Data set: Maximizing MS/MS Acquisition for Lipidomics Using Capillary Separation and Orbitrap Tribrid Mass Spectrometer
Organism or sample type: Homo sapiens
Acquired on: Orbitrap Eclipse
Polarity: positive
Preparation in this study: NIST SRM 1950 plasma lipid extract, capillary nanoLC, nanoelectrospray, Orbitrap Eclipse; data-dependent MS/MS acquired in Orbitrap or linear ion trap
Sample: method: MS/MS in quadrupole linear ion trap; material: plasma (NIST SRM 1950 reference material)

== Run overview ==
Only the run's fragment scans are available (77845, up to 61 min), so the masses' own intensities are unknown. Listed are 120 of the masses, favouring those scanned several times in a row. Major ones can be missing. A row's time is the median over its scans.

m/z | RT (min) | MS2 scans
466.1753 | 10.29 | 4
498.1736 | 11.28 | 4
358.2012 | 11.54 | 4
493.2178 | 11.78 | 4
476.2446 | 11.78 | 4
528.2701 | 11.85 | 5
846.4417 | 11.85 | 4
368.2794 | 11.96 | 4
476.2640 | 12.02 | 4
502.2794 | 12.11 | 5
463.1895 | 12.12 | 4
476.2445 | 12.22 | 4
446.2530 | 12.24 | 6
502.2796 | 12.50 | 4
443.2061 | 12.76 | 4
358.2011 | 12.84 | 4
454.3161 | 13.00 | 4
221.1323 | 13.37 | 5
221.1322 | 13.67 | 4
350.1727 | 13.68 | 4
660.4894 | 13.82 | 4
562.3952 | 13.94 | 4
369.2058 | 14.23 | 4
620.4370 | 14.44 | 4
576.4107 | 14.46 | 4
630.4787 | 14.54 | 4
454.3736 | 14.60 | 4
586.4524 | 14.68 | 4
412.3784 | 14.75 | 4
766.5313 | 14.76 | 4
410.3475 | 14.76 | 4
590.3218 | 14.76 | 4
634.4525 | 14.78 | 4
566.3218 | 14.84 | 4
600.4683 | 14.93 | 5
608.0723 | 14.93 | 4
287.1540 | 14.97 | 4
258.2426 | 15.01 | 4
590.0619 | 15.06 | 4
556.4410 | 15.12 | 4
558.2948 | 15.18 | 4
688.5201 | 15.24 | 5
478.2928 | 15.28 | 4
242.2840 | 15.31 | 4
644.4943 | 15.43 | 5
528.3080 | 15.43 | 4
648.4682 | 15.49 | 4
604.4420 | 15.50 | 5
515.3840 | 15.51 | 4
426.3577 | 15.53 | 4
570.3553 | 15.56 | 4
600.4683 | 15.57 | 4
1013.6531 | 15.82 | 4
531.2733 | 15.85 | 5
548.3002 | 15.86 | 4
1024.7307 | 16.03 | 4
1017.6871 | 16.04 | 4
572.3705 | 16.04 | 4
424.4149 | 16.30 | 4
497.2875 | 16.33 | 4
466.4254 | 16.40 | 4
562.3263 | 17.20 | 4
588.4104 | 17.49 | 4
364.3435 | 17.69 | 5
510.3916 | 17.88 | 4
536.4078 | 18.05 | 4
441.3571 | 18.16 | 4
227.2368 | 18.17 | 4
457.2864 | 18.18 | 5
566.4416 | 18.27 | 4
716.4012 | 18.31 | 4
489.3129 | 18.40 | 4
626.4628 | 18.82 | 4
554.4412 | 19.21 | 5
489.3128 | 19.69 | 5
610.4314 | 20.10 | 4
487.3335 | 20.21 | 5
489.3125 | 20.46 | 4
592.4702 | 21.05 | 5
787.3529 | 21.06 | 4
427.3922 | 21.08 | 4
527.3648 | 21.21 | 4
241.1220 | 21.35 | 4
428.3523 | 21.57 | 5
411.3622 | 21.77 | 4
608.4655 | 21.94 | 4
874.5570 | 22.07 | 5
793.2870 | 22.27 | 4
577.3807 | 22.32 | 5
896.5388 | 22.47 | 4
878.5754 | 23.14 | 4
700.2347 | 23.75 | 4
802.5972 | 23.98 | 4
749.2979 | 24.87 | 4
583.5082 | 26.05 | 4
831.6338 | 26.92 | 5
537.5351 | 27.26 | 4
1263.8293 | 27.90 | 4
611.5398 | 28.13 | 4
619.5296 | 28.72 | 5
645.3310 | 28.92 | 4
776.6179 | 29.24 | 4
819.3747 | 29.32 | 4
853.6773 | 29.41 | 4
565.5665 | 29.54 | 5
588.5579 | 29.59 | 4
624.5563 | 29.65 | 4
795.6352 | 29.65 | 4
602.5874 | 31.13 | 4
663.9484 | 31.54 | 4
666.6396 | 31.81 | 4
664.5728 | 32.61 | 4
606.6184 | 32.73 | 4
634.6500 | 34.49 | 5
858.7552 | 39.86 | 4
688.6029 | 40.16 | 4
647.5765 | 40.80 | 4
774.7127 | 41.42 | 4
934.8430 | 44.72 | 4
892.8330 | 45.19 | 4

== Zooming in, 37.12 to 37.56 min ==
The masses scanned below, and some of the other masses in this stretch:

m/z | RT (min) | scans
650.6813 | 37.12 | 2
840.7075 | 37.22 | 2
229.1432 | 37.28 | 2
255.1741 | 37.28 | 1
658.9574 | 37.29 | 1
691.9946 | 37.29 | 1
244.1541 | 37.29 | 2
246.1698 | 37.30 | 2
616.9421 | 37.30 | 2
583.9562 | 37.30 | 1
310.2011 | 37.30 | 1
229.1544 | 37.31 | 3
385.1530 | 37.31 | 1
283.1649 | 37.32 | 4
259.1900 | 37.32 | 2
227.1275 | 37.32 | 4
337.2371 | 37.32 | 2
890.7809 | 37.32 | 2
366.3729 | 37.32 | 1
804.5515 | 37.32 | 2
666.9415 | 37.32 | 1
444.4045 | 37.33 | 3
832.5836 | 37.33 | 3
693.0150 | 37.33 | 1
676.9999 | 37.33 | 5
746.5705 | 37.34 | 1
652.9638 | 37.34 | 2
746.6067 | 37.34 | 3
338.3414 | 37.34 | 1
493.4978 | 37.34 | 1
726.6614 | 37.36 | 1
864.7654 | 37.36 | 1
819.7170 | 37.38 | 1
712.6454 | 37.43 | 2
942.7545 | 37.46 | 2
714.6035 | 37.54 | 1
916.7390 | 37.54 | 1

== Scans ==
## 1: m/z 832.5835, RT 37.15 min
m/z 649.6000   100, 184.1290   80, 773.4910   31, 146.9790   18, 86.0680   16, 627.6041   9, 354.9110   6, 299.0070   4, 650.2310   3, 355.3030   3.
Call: Ion formula C46H84NNaO8P+; adduct and structure open. A better scan would help confirm this.

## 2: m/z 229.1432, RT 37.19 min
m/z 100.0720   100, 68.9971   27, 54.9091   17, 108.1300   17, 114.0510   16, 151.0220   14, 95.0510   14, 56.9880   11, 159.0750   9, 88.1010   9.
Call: Best ion formula, uncertain: C12H21O4+. Another ion of the same compound would help confirm this.

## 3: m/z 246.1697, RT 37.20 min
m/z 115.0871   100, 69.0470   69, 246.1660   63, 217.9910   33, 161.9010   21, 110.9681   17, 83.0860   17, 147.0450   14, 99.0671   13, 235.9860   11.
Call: No annotation.

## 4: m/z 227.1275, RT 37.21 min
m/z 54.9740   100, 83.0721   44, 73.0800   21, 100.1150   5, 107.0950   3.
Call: Ion formula C12H19O4+; adduct and structure open. A better scan would help confirm this. Much of the strong signal is not assigned to this ion.

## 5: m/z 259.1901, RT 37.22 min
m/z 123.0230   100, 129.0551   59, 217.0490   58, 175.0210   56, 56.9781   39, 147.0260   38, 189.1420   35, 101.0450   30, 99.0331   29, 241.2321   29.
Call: Best ion formula, uncertain: C14H27O4+. Much of the strong signal is not assigned to this ion.

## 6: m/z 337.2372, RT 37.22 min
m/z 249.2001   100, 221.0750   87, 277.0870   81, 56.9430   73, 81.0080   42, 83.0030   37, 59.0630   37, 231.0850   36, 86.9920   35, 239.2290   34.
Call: Best ion formula, uncertain: C20H33O4+. Much of the strong signal is not assigned to this ion.

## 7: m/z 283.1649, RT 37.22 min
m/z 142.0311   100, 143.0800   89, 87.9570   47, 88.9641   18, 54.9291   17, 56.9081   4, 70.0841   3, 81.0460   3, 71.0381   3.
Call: Best ion formula, uncertain: C14H23N2O4+. A better scan would help confirm this. Much of the strong signal is not assigned to this ion.

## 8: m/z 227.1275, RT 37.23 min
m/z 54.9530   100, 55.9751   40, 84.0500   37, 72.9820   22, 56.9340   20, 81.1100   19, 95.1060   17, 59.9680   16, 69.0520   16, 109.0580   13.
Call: Ion formula C12H19O4+; adduct and structure open. A better scan would help confirm this. Much of the strong signal is not assigned to this ion.

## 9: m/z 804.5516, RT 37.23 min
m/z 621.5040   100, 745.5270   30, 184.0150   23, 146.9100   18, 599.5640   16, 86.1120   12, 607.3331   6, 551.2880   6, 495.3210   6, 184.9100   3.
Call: Best ion formula, uncertain: C44H80NNaO8P+.

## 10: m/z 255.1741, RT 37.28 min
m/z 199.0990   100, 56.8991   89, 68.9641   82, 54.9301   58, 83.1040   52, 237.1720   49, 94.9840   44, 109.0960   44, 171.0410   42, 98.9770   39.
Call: No annotation.

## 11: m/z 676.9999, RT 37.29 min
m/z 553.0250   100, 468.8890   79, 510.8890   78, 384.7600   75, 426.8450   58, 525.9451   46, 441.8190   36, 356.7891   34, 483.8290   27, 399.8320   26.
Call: Reads as inorganic or metal-containing ion. Estimated probability 0.65.

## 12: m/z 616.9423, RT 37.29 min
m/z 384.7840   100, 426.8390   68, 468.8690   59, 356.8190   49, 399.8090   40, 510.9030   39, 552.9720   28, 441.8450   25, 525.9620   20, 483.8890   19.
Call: Reads as inorganic or metal-containing ion. Estimated probability 0.65.

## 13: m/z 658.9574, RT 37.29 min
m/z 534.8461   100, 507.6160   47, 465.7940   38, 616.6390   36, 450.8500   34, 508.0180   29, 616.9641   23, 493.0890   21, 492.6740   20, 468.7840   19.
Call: Reads as inorganic or metal-containing ion. Estimated probability 0.65.

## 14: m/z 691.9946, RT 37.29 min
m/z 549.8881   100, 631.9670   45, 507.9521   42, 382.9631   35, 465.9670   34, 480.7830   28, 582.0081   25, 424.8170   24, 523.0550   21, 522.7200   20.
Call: Reads as inorganic or metal-containing ion. Estimated probability 0.65.

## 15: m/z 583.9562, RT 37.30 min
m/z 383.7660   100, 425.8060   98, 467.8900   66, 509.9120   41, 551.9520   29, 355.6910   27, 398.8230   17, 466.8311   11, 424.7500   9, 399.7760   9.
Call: Reads as inorganic or metal-containing ion. Estimated probability 0.65.

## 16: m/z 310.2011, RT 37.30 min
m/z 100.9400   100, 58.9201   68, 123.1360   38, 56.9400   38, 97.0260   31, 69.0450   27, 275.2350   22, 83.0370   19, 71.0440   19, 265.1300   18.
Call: Best ion formula, uncertain: C17H28NO4+. Much of the strong signal is not assigned to this ion.

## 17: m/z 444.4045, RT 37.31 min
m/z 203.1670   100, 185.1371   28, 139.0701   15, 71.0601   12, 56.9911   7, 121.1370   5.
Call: Best ion formula, uncertain: C26H54NO4+. Estimated probability 0.68. Class: Fatty Acyls.
Peak formulas, by exact mass:
  m/z 203.1670 C14H21N+•

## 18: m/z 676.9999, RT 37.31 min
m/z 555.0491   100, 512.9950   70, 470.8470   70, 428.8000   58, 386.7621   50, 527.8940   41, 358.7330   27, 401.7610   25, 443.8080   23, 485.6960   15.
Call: Reads as inorganic or metal-containing ion. Estimated probability 0.65.

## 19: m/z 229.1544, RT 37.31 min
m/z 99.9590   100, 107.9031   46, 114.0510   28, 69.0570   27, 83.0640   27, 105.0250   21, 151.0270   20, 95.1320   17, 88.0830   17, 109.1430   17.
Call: Best ion formula, uncertain: C11H21N2O3+. A better scan would help confirm this.

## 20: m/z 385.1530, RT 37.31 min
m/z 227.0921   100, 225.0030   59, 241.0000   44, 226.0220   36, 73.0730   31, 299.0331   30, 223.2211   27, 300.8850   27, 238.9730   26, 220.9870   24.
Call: Unassigned.

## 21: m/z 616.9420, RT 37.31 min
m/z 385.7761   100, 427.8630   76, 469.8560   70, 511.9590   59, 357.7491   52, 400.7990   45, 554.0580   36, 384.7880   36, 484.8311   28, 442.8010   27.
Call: Reads as inorganic or metal-containing ion. Estimated probability 0.65.

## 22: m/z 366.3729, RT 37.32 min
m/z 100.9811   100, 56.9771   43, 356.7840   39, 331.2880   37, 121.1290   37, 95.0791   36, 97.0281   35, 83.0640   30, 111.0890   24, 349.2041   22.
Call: No annotation.

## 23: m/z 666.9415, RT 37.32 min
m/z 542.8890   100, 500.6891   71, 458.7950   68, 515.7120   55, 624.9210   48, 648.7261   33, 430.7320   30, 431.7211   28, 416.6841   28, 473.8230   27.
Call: Reads as inorganic or metal-containing ion. Estimated probability 0.65.

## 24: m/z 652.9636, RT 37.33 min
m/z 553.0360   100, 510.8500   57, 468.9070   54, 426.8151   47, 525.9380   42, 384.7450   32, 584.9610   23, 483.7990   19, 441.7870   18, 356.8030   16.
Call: Reads as inorganic or metal-containing ion. Estimated probability 0.65.

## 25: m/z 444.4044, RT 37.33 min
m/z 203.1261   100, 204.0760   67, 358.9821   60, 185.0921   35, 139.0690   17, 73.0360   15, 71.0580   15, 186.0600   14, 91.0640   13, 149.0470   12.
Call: Best ion formula, uncertain: C26H54NO4+. Much of the strong signal is not assigned to this ion.

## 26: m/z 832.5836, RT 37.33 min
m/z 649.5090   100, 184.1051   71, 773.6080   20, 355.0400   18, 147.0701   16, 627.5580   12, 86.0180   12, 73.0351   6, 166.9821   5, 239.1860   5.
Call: Best ion formula, uncertain: C46H84NNaO8P+.

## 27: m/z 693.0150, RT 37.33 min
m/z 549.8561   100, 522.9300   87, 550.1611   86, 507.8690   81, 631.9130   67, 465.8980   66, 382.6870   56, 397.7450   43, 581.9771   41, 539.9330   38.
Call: Reads as inorganic or metal-containing ion. Estimated probability 0.65.

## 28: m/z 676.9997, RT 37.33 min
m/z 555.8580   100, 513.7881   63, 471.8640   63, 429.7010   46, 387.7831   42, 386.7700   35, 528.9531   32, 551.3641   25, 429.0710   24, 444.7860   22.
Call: Reads as inorganic or metal-containing ion. A better scan would help confirm this. Estimated probability 0.74.

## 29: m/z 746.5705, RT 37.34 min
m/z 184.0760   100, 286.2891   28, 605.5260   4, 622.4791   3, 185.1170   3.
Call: Ion C41H81NO8P+, likely [M+H]+ of C41H80NO8P; structure open. Estimated probability 0.94.
Peak formulas, by exact mass:
  m/z 184.0760 C12H10NO+

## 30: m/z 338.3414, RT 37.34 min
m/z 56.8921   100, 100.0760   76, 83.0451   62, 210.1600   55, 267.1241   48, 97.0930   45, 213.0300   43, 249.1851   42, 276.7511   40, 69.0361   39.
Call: Best ion formula, uncertain: C22H44NO+. May be an in-source fragment. Much of the strong signal is not assigned to this ion.

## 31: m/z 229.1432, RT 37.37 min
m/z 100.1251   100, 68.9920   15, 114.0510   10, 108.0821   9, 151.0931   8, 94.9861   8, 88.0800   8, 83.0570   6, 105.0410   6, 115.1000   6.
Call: Best ion formula, uncertain: C12H21O4+. Estimated probability 0.66.

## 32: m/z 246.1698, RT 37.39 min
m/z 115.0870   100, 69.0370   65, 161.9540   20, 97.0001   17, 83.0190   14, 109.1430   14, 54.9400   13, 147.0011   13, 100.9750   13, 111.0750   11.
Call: Best ion formula, uncertain: C12H24NO4+. Much of the strong signal is not assigned to this ion.

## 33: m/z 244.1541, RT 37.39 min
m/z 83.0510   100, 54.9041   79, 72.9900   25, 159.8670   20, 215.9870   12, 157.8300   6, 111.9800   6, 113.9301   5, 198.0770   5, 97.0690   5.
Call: Best ion formula, uncertain: C12H22NO4+. Much of the strong signal is not assigned to this ion.

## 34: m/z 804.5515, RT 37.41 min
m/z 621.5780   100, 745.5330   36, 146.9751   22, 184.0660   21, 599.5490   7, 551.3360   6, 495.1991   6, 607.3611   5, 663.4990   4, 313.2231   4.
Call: Ion formula C44H80NNaO8P+; adduct and structure open. A better scan would help confirm this.

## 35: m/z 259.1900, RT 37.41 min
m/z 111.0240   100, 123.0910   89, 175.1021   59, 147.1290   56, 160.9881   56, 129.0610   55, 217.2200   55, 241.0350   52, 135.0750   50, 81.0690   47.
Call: No annotation.

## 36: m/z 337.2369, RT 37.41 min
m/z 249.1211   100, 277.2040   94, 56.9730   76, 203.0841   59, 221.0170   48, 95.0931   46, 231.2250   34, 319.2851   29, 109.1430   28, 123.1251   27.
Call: Best ion formula, uncertain: C20H33O4+. Much of the strong signal is not assigned to this ion.

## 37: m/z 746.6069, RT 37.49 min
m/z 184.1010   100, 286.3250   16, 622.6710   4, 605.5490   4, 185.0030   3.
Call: Best ion formula, uncertain: C42H85NO7P+. Estimated probability 0.55.
Peak formulas, by exact mass:
  m/z 605.5490 C39H73O4+

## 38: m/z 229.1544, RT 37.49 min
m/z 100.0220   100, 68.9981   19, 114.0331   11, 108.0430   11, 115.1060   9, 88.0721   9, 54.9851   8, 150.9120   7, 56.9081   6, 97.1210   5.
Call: Best ion formula, uncertain: C11H21N2O3+. A better scan would help confirm this.

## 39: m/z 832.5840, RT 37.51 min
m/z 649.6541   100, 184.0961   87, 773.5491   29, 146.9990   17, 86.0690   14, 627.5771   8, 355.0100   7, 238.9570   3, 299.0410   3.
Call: Ion formula C46H84NNaO8P+; adduct and structure open. A better scan would help confirm this.

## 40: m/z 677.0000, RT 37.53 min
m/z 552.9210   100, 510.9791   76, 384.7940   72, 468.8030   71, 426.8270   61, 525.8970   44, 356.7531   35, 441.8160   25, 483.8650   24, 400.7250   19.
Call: Reads as inorganic or metal-containing ion. Estimated probability 0.65.

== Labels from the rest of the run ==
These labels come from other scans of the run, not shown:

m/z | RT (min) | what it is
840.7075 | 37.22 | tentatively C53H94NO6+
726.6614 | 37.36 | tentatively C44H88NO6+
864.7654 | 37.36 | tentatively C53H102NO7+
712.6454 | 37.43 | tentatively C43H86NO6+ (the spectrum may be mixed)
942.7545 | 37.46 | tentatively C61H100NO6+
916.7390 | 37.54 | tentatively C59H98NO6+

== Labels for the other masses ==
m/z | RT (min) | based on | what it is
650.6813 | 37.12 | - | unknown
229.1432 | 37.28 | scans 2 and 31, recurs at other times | tentatively C12H21O4+ (perhaps background, or a peak's tail)
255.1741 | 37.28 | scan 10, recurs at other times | unknown (perhaps background, or a peak's tail)
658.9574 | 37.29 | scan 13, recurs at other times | probably an inorganic or metal-containing ion (perhaps background, or a peak's tail)
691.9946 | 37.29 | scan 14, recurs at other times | probably an inorganic or metal-containing ion (perhaps background, or a peak's tail)
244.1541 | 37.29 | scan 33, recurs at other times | tentatively C12H22NO4+ (the spectrum may be mixed) (perhaps background, or a peak's tail)
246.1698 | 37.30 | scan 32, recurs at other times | tentatively C12H24NO4+ (the spectrum may be mixed) (perhaps background, or a peak's tail)
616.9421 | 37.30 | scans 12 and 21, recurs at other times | probably an inorganic or metal-containing ion (perhaps background, or a peak's tail)
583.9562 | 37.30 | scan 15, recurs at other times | probably an inorganic or metal-containing ion (perhaps background, or a peak's tail)
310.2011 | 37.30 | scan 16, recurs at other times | tentatively C17H28NO4+ (the spectrum may be mixed) (perhaps background, or a peak's tail)
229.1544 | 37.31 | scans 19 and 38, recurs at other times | tentatively C11H21N2O3+ (perhaps background, or a peak's tail)
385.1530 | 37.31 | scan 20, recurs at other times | unknown (perhaps background, or a peak's tail)
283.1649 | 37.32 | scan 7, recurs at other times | tentatively C14H23N2O4+ (the spectrum may be mixed) (perhaps background, or a peak's tail)
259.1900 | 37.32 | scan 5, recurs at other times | tentatively C14H27O4+ (the spectrum may be mixed) (perhaps background, or a peak's tail)
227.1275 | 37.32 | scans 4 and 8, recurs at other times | probably C12H19O4+ (the spectrum may be mixed) (perhaps background, or a peak's tail)
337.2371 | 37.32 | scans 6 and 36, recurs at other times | tentatively C20H33O4+ (the spectrum may be mixed) (perhaps background, or a peak's tail)
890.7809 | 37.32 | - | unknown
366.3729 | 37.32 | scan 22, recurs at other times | unknown (perhaps background, or a peak's tail)
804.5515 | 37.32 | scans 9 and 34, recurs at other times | tentatively C44H80NNaO8P+ (perhaps background, or a peak's tail)
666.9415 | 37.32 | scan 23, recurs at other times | probably an inorganic or metal-containing ion (perhaps background, or a peak's tail)
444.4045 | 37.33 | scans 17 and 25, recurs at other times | tentatively C26H54NO4+ (perhaps background, or a peak's tail)
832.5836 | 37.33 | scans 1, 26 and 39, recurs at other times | probably C46H84NNaO8P+ (perhaps background, or a peak's tail)
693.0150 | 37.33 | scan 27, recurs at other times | probably an inorganic or metal-containing ion (perhaps background, or a peak's tail)
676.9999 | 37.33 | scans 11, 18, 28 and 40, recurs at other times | probably an inorganic or metal-containing ion (perhaps background, or a peak's tail)
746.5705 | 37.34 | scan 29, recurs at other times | probably C41H80NO8P [M+H]+ (perhaps background, or a peak's tail)
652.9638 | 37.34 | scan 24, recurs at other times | probably an inorganic or metal-containing ion (perhaps background, or a peak's tail)
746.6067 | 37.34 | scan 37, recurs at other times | tentatively C42H85NO7P+ (perhaps background, or a peak's tail)
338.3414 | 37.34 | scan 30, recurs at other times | tentatively C22H44NO+ (the spectrum may be mixed) (perhaps background, or a peak's tail)
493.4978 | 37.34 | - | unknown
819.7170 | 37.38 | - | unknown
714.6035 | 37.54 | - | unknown